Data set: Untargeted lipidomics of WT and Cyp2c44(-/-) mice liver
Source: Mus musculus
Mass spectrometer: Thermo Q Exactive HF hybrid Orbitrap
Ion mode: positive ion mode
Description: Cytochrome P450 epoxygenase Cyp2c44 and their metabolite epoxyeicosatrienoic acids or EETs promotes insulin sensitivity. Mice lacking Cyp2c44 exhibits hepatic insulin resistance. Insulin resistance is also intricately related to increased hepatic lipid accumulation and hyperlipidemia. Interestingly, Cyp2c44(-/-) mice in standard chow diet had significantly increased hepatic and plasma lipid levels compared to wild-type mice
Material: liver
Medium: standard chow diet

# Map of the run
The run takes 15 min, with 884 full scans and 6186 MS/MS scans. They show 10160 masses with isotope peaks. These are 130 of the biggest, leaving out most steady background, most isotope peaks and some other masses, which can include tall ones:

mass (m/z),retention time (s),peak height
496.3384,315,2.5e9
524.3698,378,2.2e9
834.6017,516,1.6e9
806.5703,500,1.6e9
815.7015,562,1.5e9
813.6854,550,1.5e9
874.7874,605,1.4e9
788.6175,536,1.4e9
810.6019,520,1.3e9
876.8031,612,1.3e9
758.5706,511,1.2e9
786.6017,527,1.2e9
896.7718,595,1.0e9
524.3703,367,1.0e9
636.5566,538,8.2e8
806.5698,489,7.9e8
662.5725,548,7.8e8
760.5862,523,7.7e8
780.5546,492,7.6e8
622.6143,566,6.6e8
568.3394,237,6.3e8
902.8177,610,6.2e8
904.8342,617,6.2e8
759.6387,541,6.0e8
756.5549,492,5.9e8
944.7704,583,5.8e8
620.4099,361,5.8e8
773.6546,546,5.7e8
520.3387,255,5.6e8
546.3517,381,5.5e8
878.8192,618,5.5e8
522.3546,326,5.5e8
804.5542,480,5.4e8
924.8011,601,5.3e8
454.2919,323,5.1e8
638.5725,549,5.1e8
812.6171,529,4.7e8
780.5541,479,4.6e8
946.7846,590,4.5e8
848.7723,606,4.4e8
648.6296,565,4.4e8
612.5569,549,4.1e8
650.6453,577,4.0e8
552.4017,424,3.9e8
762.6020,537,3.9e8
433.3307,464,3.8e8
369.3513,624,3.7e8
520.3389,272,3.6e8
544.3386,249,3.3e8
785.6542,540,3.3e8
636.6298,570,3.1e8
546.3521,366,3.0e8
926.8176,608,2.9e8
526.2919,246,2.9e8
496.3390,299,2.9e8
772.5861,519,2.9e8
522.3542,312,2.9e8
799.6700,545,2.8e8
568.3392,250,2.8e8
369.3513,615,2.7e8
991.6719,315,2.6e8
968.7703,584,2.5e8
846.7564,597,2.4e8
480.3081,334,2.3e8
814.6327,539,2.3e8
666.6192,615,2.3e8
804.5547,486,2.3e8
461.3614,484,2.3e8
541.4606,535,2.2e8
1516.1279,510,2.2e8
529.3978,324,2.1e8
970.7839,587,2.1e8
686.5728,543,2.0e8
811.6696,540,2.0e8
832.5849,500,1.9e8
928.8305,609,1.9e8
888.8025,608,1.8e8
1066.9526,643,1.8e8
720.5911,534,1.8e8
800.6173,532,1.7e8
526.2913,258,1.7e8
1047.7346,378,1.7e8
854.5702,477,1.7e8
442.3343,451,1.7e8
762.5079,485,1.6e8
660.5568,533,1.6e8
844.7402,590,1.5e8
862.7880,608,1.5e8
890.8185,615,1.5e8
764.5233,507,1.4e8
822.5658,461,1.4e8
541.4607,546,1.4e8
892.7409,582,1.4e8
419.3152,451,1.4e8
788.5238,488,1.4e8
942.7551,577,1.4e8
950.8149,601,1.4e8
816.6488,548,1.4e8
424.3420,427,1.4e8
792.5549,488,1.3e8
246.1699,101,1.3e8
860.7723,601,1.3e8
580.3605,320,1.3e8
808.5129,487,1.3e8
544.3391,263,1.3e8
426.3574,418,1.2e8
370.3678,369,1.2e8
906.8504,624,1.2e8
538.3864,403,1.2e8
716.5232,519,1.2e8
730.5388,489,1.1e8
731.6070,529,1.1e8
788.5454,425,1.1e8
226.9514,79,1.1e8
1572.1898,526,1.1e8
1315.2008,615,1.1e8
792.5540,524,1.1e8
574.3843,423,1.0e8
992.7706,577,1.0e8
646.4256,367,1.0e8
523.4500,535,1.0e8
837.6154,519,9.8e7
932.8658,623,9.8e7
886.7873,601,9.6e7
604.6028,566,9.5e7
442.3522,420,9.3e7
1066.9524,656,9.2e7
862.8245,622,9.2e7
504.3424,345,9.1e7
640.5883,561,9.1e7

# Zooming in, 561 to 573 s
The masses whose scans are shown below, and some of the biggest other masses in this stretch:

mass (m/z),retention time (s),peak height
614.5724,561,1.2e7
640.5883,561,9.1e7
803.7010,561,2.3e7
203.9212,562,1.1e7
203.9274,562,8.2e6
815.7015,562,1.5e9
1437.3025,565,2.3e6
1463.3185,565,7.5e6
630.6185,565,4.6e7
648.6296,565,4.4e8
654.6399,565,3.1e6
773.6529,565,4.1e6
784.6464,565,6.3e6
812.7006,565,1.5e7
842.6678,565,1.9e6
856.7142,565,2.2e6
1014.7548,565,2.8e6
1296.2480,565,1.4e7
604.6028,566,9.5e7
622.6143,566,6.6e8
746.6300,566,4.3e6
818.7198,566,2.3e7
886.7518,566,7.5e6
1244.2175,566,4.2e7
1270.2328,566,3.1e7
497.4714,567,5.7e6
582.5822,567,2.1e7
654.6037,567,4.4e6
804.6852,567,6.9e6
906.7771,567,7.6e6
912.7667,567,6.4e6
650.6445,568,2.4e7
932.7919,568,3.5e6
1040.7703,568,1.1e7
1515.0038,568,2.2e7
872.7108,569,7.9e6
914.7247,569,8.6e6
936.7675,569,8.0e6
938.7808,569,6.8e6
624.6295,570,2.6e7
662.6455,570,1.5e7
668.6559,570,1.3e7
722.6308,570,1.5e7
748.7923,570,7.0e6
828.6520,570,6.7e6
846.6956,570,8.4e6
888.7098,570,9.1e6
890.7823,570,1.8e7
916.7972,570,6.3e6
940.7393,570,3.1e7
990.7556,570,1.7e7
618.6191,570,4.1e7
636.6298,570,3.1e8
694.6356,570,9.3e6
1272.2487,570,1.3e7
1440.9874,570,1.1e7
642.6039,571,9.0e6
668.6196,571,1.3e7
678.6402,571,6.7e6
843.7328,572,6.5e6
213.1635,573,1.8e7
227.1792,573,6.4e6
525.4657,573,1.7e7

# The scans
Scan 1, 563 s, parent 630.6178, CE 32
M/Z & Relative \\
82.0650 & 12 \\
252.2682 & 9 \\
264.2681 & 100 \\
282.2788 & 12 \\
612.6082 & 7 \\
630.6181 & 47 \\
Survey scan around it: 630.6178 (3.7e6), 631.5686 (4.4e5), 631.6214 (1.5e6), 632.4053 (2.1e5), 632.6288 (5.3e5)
Composition C42H80NO2+; not identified further. Estimated probability 1.00.

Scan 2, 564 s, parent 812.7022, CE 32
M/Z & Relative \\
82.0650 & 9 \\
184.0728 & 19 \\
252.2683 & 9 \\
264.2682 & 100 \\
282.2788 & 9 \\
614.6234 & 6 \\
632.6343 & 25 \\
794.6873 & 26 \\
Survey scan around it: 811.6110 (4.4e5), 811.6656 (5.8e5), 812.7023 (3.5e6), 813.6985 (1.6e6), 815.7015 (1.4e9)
Fragments: 794.6873 C48H92NO7+, 264.2682 C18H34N+. The fragments point to hexosylceramide: HexCer 18:1;O2/24:0, C48H93NO8, [M+H]+.

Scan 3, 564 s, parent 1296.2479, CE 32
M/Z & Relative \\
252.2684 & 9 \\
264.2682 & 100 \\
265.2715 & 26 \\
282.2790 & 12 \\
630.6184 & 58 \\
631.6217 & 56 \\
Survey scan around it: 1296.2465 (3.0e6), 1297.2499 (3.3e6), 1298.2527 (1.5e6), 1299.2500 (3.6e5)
Fragment formulas: 282.2790 C18H36NO+, 264.2682 C18H34N+, 252.2684 C17H34N+. Composition C84H163N2O6+; not identified further. Much of the strong signal is not assigned to this ion.

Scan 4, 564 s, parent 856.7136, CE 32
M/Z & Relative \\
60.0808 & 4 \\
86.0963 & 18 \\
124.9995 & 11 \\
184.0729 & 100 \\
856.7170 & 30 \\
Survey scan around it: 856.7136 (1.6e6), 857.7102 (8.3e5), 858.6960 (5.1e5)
[M+H]+ of PC O-42:2, C50H98NO7P (rule-based lipid annotation). Sum composition; the individual chains are not resolved.

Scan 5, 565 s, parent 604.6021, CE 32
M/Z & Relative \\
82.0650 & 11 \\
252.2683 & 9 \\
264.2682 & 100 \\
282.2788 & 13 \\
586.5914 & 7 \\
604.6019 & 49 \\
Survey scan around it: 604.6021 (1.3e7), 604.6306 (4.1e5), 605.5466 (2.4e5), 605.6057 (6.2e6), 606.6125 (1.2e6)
Fragment formulas: 586.5914 C40H76NO+, 282.2788 C18H36NO+, 264.2682 C18H34N+, 252.2683 C17H34N+, 82.0650 C5H8N+. Composition C40H78NO2+; not identified further. Estimated probability 1.00. Class: Sphingolipids.

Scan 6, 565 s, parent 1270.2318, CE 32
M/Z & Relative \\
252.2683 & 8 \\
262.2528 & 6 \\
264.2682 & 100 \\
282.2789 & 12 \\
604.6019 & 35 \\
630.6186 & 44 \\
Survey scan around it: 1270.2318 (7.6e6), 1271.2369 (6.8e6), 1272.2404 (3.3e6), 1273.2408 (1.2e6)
Ion formula probably C80H162N2NaO6+. Another ion of the same compound would help confirm this. Estimated probability 0.52.

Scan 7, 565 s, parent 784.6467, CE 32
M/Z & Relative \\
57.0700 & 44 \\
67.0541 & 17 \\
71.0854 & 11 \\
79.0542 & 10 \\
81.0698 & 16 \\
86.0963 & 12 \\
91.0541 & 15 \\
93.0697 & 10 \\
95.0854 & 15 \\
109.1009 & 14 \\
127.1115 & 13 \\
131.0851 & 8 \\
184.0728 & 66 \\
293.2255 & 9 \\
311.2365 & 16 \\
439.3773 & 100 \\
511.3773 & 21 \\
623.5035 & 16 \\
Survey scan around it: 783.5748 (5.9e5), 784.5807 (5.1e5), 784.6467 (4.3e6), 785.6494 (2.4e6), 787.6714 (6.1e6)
Fragments: 511.3773 C33H51O4+, 439.3773 C27H51O4+, 67.0541 C5H7+, 57.0700 C4H9+. Formula only (level 4): ion C49H86NO6+; adduct uncertain.

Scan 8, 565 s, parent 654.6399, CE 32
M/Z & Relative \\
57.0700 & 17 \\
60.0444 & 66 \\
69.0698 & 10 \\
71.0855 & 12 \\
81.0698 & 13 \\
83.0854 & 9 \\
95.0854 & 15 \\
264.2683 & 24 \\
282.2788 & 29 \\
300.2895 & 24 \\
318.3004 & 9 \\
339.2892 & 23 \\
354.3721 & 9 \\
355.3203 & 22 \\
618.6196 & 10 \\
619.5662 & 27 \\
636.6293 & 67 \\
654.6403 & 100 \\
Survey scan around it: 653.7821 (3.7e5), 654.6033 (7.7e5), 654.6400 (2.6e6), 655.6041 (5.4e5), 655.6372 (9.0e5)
Assigned ions: 636.6293 C41H82NO3+, 60.0444 C2H6NO+. A weak lead: Cer 41:0;O3, C41H83NO4, [M+H]+. Estimated probability 0.58.

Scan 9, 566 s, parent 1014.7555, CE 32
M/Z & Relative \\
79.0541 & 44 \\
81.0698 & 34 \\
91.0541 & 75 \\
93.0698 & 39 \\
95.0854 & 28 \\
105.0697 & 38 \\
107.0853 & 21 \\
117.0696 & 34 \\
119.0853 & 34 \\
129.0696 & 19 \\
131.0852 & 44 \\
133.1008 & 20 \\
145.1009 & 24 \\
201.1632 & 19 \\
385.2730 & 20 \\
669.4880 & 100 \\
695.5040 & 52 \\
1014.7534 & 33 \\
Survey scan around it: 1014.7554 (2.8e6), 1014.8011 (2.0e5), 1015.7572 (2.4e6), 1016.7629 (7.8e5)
Assigned product ions: 695.5040 C47H67O4+, 669.4880 C45H65O4+, 131.0852 C10H11+, 93.0698 C7H9+, 91.0541 C7H7+, 79.0541 C6H7+. Ion formula probably C67H100NO6+.

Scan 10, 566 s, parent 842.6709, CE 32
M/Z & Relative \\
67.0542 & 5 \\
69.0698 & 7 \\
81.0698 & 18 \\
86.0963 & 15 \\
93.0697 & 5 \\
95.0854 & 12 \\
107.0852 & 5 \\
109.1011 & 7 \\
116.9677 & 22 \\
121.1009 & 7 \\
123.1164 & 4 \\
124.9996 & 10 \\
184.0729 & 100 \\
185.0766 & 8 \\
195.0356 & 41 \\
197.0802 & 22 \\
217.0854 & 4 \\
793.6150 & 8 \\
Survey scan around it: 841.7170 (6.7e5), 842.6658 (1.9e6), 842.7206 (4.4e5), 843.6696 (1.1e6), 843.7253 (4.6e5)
By mass alone: 109.1011 C8H13+, 95.0854 C7H11+, 86.0963 C5H12N+, 81.0698 C6H9+, 69.0698 C5H9+.

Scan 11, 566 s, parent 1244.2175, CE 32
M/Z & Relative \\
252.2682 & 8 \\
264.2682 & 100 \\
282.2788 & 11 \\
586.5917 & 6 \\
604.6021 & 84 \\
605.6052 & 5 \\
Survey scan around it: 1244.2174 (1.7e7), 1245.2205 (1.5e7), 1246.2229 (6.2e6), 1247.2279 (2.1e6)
Peaks explained: 282.2788 C18H36NO+, 264.2682 C18H34N+, 252.2682 C17H34N+. Composition C80H159N2O6+; not identified further. Estimated probability 0.97.

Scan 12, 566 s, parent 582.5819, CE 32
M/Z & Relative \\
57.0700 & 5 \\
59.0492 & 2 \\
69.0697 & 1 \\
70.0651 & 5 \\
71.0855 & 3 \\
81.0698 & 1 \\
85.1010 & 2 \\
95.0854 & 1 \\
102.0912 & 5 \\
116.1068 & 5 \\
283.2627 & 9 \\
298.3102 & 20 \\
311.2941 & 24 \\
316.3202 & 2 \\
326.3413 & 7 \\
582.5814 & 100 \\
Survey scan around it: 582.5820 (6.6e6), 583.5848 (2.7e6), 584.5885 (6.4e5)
Tentative formulas, best first: C37H76NO3+ 0.84. The first would be C37H75NO3 as [M+H]+. By mass alone: 85.1010 C6H13+, 71.0855 C5H11+, 70.0651 C4H8N+, 59.0492 C3H7O+, 57.0700 C4H9+.

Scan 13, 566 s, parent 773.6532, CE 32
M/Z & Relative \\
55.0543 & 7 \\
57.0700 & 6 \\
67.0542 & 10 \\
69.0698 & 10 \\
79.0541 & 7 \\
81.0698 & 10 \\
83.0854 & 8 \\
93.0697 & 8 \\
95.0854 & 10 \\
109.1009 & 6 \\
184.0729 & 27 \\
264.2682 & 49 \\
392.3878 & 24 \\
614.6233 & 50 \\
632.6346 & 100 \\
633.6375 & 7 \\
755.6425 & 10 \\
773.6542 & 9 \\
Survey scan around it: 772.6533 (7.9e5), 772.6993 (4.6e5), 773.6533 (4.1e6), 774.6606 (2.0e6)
Fragments: 632.6346 C42H82NO2+, 614.6233 C42H80NO+, 264.2682 C18H34N+, 184.0729 C5H15NO4P+. Composition C44H90N2O6P+; not identified further. Estimated probability 0.99. Class: Organic phosphoric acids and derivatives.

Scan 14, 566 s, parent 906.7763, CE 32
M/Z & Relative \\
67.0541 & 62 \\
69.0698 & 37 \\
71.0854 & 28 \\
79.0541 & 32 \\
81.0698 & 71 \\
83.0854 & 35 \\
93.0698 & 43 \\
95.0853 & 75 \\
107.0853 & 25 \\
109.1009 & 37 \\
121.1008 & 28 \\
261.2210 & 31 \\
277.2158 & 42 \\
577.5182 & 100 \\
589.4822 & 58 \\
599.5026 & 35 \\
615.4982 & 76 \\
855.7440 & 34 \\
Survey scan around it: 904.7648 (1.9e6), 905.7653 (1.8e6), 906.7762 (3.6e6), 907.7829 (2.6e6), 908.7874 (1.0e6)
Peaks explained: 577.5182 C37H69O4+, 95.0853 C7H11+, 81.0698 C6H9+, 67.0541 C5H7+. Ion formula probably C55H104NO8+.

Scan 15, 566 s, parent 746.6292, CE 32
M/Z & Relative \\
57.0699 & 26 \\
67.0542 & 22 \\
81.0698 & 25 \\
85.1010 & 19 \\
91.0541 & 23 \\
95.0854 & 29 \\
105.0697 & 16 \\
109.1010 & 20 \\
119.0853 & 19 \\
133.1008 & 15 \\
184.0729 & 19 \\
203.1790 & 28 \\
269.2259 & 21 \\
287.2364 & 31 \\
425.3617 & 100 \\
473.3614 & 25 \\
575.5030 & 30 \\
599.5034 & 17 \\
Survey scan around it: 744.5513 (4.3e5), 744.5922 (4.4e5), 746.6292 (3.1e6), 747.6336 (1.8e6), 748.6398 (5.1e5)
Assigned product ions: 575.5030 C37H67O4+, 425.3617 C26H49O4+, 287.2364 C20H31O+. Level 3: TG 43:4 | C46H80O6 | [M+NH4]+.

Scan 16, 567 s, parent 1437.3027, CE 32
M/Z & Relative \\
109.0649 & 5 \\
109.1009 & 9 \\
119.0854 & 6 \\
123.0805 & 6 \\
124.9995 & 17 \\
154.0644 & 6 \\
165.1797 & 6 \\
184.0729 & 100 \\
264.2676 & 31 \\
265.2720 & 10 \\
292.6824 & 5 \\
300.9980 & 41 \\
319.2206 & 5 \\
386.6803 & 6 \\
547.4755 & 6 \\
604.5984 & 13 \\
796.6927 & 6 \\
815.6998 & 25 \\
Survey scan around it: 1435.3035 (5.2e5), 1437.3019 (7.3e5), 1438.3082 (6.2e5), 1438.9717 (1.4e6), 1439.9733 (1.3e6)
By mass alone: 119.0854 C9H11+, 109.1009 C8H13+.

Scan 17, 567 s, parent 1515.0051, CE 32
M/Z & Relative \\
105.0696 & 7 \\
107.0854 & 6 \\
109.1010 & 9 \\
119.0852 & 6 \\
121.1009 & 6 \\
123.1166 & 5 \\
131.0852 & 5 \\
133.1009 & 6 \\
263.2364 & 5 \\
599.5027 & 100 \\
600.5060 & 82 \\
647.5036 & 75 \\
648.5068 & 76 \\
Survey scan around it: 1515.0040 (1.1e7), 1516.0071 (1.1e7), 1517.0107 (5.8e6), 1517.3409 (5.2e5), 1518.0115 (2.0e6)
Peaks explained: 109.1010 C8H13+, 105.0696 C8H9+. Ion formula probably C85H146NO17P2+. Much of the strong signal is not assigned to this ion.

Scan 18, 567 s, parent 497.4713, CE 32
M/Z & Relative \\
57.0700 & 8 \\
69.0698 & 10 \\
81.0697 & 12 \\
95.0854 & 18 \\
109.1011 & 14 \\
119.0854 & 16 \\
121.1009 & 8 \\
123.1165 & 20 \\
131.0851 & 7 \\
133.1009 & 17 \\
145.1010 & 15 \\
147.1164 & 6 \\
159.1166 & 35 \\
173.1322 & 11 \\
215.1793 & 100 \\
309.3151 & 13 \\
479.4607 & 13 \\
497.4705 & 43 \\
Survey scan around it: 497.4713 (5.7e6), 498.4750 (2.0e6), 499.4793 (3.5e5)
Peaks explained: 215.1793 C16H23+, 159.1166 C12H15+, 145.1010 C11H13+, 133.1009 C10H13+, 119.0854 C9H11+, 95.0854 C7H11+. Ion formula probably C35H61O+. Estimated probability 0.62.

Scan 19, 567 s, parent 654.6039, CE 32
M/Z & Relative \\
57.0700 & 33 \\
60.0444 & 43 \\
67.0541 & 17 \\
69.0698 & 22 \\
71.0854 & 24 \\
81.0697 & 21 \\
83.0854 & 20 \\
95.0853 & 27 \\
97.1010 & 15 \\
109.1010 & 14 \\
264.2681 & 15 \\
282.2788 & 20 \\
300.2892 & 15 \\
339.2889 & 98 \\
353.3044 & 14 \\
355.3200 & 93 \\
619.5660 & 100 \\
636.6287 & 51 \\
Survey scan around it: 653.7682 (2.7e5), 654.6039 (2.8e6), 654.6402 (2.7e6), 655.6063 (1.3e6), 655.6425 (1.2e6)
Assigned ions: 619.5660 C40H75O4+, 339.2889 C21H39O3+. Composition C40H80NO5+; not identified further. Estimated probability 1.00.

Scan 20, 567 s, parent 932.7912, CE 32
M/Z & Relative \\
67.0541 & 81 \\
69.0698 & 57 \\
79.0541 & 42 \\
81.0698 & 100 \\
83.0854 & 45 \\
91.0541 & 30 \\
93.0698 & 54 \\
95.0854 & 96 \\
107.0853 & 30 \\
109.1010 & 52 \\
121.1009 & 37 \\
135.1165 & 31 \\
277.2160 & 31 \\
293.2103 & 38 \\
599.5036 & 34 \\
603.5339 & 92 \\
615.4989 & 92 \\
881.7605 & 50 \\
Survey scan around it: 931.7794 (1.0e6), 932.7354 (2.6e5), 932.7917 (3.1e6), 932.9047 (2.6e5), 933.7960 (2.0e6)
Fragments: 615.4989 C39H67O5+, 603.5339 C39H71O4+, 95.0854 C7H11+, 81.0698 C6H9+. Ion formula probably C57H106NO8+.

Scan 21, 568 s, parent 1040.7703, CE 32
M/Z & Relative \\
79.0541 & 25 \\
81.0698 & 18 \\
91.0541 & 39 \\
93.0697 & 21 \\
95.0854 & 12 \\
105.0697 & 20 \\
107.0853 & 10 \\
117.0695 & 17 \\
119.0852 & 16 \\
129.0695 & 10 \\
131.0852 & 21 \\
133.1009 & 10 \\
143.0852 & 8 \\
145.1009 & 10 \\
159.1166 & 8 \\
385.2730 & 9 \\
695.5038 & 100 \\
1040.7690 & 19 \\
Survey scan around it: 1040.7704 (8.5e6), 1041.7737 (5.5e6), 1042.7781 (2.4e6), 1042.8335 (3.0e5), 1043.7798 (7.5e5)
Ion formula probably C69H102NO6+.

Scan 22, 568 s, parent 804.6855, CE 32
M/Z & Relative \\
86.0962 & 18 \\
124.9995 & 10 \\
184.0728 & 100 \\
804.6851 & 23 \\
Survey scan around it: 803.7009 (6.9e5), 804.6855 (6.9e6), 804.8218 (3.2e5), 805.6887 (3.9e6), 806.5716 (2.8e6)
Assigned ions: 184.0728 C5H15NO4P+, 124.9995 C2H6O4P+, 86.0962 C5H12N+. [M+H]+ of PC O-38:0, C46H94NO7P (rule-based lipid annotation).

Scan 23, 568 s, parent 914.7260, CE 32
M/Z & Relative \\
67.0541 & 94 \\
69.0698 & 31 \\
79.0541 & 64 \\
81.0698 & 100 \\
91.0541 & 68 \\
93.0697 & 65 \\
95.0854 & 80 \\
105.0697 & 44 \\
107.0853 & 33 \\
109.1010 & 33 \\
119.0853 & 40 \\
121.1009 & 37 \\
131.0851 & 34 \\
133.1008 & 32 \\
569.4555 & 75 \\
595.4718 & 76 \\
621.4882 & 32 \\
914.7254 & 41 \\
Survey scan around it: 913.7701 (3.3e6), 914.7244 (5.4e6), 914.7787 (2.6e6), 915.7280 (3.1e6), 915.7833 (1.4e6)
Peaks explained: 81.0698 C6H9+, 67.0541 C5H7+. [M+NH4]+ of TG 56:11, C59H92O6 (rule-based lipid annotation).

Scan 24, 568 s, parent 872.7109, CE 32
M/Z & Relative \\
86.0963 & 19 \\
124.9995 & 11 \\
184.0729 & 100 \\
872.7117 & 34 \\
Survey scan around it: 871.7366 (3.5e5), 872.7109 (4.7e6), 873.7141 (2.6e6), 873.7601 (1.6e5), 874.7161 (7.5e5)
Fragments: 184.0729 C5H15NO4P+, 86.0963 C5H12N+. PC 42:1, C50H98NO8P, [M+H]+; phosphatidylcholine by its class-specific fragments.

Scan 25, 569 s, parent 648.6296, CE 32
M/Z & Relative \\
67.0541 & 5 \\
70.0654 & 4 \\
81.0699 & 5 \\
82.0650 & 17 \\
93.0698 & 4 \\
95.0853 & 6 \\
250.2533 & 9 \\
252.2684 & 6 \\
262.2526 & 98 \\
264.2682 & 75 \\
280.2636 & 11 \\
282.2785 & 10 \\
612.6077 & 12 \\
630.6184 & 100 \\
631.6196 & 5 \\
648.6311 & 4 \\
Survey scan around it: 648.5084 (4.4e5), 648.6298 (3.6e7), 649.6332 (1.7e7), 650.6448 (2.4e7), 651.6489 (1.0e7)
Fragments are those of a ceramide. Mass fits Cer 42:2;O2, C42H81NO3, as [M+H]+. Sum composition; the individual chains are not resolved.

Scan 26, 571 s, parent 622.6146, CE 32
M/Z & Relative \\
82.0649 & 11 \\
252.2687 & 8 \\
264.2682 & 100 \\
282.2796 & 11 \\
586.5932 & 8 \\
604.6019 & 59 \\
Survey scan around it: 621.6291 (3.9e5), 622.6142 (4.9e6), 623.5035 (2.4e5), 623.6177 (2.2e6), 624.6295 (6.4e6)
Fragments: 604.6019 C40H78NO2+, 586.5932 C40H76NO+, 282.2796 C18H36NO+, 264.2682 C18H34N+, 252.2687 C17H34N+, 82.0649 C5H8N+. Lipid: Cer 18:1;O2/22:0 (C40H79NO3, [M+H]+).

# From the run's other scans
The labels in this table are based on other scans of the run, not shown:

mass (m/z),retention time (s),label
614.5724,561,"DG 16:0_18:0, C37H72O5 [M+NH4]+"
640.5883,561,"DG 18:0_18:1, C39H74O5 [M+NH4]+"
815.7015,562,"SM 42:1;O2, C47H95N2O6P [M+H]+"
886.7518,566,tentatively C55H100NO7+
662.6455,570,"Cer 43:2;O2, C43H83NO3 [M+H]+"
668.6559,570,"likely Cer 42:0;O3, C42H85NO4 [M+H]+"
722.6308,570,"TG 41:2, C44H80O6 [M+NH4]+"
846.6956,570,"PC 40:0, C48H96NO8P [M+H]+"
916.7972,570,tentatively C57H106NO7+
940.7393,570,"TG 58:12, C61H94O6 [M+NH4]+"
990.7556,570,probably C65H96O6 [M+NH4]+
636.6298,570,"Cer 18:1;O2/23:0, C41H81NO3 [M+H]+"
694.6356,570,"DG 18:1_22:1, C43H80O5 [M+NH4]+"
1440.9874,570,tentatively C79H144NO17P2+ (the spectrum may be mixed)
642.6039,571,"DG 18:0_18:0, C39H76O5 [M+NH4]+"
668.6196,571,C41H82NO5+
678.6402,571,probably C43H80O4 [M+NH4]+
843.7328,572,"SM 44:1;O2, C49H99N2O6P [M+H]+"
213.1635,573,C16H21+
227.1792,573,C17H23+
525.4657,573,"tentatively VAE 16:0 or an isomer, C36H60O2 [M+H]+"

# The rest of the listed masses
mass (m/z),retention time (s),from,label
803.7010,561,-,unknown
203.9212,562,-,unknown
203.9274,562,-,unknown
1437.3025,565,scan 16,unknown
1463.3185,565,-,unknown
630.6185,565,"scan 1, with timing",probably [M+H-H2O]+ of the molecule that gives 648.6296 (Cer 42:2;O2)
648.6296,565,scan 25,"Cer 42:2;O2, C42H81NO3 [M+H]+"
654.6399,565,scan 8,"tentatively Cer 41:0;O3, C41H83NO4 [M+H]+"
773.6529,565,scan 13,C44H90N2O6P+
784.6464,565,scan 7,C49H86NO6+
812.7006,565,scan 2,"HexCer 18:1;O2/24:0, C48H93NO8 [M+H]+"
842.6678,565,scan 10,unknown
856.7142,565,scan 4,"PC O-42:2, C50H98NO7P [M+H]+"
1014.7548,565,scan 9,tentatively C67H100NO6+
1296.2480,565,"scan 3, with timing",probably [2M+H]+ of the molecule that gives 648.6296 (Cer 42:2;O2)
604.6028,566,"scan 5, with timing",probably [M+H-H2O]+ of the molecule that gives 622.6143 (Cer 18:1;O2/22:0)
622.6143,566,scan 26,"Cer 18:1;O2/22:0, C40H79NO3 [M+H]+"
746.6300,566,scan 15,"TG 43:4, C46H80O6 [M+NH4]+"
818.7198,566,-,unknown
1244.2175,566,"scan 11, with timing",probably [2M+H]+ of the molecule that gives 622.6143 (Cer 18:1;O2/22:0)
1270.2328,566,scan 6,tentatively C80H162N2NaO6+
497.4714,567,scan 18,tentatively C35H61O+
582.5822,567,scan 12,unknown
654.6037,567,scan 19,C40H80NO5+
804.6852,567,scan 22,"PC O-38:0, C46H94NO7P [M+H]+"
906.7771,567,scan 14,tentatively C55H104NO8+
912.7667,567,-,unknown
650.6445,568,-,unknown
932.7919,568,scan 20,tentatively C57H106NO8+
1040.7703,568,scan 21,tentatively C69H102NO6+
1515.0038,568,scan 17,tentatively C85H146NO17P2+ (the spectrum may be mixed)
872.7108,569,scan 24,"PC 42:1, C50H98NO8P [M+H]+"
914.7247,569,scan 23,"TG 56:11, C59H92O6 [M+NH4]+"
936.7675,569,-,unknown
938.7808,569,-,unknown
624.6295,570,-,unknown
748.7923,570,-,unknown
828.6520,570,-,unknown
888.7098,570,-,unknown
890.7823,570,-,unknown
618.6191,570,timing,probably [M+H-H2O]+ of the molecule that gives 636.6298 (Cer 18:1;O2/23:0)
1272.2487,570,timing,probably [2M+H]+ of the molecule that gives 636.6298 (Cer 18:1;O2/23:0)

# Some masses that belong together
- At 565 s, 3 masses probably come from one molecule, Cer 42:2;O2 (C42H81NO3): 648.6296 [M+H]+, 630.6185 [M+H-H2O]+ and 1296.2480 [2M+H]+.
- At 566 s, 3 masses probably come from one molecule, Cer 18:1;O2/22:0 (C40H79NO3): 622.6143 [M+H]+, 604.6028 [M+H-H2O]+ and 1244.2175 [2M+H]+.
- At 570 s, 3 masses probably come from one molecule, Cer 18:1;O2/23:0 (C41H81NO3): 636.6298 [M+H]+, 618.6191 [M+H-H2O]+ and 1272.2487 [2M+H]+.